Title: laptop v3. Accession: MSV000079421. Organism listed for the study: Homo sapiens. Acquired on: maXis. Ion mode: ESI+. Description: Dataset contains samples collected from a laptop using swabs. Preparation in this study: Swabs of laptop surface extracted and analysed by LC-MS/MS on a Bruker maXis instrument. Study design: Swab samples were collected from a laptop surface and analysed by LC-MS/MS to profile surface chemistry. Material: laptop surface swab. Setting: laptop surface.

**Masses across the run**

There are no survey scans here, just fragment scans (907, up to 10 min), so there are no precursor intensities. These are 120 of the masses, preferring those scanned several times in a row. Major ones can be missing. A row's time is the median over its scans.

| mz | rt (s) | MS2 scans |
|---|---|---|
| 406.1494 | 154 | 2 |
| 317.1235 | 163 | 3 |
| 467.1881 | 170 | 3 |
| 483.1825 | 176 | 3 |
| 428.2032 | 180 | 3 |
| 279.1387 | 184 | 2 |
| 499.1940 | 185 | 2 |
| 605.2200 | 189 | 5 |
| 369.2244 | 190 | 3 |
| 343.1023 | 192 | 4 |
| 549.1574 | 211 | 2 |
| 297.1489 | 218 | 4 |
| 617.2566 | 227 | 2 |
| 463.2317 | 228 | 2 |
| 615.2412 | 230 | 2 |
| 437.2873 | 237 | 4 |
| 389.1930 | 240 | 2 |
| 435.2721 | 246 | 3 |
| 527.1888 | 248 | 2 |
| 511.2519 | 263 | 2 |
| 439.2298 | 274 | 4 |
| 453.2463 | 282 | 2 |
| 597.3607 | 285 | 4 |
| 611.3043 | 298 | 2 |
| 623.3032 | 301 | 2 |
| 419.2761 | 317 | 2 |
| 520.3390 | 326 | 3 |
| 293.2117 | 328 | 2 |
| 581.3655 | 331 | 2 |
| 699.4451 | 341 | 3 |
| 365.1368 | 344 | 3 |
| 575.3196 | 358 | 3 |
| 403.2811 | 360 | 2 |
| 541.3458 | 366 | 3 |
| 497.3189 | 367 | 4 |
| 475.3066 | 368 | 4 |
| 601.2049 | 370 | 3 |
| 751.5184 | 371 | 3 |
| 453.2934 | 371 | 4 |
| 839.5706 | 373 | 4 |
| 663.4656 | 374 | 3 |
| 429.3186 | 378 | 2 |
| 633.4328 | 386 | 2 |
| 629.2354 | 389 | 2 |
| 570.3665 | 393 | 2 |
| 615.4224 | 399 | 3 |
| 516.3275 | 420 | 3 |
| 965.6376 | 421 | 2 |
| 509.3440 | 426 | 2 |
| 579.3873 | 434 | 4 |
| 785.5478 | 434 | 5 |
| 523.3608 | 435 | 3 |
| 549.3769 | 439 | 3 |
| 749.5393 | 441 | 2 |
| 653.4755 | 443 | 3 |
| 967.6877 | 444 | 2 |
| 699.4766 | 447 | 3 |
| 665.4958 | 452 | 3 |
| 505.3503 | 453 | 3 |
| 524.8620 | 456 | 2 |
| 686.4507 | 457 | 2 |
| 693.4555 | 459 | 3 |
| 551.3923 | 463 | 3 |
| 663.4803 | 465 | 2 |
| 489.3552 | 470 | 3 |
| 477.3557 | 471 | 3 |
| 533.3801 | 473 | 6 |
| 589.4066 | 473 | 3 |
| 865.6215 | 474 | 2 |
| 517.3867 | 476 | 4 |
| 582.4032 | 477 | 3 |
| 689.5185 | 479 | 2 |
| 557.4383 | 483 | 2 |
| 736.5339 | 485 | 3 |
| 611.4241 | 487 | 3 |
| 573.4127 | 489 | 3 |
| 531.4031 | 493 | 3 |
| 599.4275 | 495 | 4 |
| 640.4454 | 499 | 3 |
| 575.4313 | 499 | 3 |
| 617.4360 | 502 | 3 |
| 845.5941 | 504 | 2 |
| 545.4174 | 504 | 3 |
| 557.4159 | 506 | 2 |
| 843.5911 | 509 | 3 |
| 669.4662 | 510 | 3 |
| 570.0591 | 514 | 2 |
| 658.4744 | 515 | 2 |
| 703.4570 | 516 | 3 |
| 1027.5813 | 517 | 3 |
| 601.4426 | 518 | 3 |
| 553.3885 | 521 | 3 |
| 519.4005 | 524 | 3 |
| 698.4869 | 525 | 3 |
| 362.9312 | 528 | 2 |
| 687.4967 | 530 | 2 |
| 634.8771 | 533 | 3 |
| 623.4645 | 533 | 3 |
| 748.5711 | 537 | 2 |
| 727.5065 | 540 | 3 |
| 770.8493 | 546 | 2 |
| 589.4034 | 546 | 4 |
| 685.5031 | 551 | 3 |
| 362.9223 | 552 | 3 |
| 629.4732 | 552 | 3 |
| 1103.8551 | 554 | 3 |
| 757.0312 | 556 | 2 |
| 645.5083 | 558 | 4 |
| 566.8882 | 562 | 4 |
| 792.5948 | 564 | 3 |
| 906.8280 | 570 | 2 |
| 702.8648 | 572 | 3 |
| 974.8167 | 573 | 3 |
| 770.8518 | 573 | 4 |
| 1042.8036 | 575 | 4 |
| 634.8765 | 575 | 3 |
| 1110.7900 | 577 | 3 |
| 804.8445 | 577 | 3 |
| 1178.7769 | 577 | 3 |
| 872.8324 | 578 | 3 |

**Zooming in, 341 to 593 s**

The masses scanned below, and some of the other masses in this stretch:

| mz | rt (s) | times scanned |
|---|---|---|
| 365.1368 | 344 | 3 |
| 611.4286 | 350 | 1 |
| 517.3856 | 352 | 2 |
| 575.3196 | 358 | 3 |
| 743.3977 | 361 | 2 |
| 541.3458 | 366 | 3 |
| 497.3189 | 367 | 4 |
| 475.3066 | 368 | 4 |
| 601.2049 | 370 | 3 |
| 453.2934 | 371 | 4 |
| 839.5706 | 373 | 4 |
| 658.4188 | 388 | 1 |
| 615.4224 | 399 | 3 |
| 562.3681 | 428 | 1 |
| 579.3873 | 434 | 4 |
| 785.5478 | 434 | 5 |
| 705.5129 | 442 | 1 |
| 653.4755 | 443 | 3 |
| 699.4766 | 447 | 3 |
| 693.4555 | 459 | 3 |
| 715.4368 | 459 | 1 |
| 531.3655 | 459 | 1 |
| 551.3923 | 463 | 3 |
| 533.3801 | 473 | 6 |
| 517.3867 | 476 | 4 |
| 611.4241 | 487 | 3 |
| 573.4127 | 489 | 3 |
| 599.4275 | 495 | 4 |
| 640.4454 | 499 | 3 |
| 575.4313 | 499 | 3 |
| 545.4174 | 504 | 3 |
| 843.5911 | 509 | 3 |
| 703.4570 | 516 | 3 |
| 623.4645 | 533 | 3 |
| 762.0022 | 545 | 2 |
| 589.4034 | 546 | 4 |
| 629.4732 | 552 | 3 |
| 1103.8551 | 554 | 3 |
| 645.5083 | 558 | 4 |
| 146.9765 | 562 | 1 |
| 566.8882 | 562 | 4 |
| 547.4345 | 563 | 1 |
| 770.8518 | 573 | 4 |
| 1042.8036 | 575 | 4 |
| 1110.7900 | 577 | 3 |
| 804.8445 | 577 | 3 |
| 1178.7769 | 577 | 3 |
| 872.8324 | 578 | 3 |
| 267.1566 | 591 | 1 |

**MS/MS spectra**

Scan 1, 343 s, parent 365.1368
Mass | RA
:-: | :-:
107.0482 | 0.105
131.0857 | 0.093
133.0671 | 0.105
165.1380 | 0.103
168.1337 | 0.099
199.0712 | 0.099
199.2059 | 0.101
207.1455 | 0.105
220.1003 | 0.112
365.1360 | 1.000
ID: Ion formula probably C20H22NaO5+. Another ion of the same compound would help confirm this.

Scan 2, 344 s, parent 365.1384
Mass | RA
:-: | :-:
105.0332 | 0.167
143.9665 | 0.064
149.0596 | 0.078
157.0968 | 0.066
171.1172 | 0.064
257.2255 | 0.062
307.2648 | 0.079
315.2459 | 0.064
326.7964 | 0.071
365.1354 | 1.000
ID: Ion formula probably C22H21O5+.

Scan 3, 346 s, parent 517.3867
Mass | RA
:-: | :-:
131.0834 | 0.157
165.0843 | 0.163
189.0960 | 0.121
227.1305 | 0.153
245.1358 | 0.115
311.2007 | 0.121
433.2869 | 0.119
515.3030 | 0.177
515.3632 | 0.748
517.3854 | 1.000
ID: Unassigned.

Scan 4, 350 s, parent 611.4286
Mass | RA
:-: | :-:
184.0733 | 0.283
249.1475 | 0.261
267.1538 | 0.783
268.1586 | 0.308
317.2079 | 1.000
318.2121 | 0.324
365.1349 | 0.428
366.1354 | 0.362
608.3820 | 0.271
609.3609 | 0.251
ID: Ion formula probably C36H60NaO6+. Another ion of the same compound would help confirm this. Much of the strong signal is not assigned to this ion.

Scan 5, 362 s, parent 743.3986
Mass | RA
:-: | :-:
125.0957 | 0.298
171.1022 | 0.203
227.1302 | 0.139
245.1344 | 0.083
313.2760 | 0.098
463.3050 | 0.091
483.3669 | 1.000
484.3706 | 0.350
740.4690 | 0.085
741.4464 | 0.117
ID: Likely the lipid PI 25:1;O2 (C34H63O15P, [M+H]+). (p = 0.83).
Annotated peaks: 125.0957 = C8H13O+; 171.1022 = C9H15O3+; 483.3669 = C28H51O6+

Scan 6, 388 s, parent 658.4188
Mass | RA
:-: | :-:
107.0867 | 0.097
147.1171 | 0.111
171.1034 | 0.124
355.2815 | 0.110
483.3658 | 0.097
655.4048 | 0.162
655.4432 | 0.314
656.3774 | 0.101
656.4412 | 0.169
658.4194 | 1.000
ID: Small ions: 147.1171 C11H15+.

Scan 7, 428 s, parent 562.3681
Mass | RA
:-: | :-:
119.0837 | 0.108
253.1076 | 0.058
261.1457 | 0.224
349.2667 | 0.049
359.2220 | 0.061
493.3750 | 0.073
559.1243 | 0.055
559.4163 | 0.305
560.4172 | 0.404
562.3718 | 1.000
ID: No annotation.

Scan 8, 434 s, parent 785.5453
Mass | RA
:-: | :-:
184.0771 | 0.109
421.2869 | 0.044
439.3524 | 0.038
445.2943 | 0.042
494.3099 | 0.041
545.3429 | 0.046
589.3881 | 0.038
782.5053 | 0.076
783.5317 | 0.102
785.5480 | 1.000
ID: Ion formula probably C42H78N2O9P+.

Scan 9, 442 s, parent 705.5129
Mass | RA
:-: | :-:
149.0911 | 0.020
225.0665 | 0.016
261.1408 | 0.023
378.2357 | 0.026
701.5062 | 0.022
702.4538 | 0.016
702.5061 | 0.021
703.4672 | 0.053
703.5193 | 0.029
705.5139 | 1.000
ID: Small ions: 149.0911 C5H13N2O3+.

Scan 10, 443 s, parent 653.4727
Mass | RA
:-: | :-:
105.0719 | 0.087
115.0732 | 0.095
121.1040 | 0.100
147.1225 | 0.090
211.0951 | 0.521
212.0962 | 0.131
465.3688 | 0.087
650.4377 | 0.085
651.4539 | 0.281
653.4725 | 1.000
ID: Not annotated.

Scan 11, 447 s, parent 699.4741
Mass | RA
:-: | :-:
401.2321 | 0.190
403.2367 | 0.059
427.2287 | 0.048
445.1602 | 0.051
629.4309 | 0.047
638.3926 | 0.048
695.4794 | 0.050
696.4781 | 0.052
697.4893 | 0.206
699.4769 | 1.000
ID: Unassigned.

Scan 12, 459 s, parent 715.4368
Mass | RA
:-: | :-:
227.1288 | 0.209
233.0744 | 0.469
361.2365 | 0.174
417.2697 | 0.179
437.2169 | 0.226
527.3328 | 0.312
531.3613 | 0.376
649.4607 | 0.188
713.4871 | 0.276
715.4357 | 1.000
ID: Unassigned.

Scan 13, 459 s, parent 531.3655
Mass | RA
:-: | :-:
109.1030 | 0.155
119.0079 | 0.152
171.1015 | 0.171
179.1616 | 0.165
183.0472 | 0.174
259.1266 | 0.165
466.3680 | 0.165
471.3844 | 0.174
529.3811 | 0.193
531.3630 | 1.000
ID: Ion formula probably C30H52NaO6+.

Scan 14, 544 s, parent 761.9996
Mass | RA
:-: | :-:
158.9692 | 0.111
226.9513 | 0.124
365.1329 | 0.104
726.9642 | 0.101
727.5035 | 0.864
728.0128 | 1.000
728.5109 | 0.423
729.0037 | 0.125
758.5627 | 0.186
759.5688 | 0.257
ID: Precursor loses H2S to 728.0128, H2O + NH3 to 726.9642.

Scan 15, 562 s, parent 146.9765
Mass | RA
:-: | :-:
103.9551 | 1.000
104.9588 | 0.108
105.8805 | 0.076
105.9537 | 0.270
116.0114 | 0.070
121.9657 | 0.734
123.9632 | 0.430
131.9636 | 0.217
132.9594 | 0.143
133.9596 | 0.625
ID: Likely inorganic or metal-containing ion. (p = 0.80)

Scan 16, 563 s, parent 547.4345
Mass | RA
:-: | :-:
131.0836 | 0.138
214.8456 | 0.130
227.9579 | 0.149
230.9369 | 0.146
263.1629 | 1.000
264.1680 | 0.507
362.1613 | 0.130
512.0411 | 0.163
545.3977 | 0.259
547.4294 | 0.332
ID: Ion formula probably C34H59O5+. Much of the strong signal is not assigned to this ion.

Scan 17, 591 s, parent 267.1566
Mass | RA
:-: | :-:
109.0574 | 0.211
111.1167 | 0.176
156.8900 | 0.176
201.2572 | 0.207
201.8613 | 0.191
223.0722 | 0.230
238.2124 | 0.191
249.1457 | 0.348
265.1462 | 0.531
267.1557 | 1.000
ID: Precursor loses H2O to 249.1457. Small ions: 111.1167 C8H15+.

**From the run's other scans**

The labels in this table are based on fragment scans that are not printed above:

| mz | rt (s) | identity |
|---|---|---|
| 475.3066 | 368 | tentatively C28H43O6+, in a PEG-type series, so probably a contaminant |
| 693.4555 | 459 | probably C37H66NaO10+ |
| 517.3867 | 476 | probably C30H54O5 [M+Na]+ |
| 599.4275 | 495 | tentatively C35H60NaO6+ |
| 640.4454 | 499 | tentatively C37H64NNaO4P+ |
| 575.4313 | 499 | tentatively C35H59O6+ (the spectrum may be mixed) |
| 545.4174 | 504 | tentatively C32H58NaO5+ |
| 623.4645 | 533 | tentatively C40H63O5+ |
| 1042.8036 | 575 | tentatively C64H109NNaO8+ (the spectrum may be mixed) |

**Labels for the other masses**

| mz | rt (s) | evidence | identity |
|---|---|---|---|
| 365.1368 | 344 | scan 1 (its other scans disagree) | tentatively C20H22NaO5+ |
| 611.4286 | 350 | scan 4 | tentatively C36H60NaO6+ (the spectrum may be mixed) |
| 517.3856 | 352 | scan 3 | unlabelled |
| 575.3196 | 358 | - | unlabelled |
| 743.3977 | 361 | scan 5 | likely PI 25:1;O2, C34H63O15P [M+H]+ |
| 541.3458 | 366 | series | probably a PEG-type polymer or detergent, in a series 44.026 Da apart in neutral mass |
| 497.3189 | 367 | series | probably a PEG-type polymer or detergent, in a series 44.026 Da apart in neutral mass |
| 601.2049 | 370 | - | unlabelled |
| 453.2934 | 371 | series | probably a PEG-type polymer or detergent, in a series 44.026 Da apart in neutral mass |
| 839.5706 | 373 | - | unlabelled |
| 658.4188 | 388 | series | probably a PEG-type polymer or detergent, in a series 44.026 Da apart in neutral mass |
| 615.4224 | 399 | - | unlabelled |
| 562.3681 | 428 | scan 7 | unlabelled |
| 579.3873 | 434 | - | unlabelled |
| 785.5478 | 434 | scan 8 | tentatively C42H78N2O9P+ |
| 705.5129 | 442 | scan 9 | unlabelled |
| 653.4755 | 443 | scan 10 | unlabelled |
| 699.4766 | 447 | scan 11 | unlabelled |
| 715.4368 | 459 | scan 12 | unlabelled |
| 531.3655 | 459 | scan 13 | tentatively C30H52NaO6+ |
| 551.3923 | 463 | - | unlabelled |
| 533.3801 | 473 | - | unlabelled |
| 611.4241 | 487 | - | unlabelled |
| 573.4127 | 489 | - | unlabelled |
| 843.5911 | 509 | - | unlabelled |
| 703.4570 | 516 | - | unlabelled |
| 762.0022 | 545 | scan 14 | unlabelled |
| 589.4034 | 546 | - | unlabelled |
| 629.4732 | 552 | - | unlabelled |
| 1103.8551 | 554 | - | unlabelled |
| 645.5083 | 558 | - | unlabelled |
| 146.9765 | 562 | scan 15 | probably an inorganic or metal-containing ion |
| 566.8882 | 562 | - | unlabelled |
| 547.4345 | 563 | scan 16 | tentatively C34H59O5+ (the spectrum may be mixed) |
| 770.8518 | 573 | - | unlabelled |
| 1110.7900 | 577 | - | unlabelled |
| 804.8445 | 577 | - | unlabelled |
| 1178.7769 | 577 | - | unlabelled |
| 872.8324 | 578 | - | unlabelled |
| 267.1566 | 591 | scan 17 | unlabelled |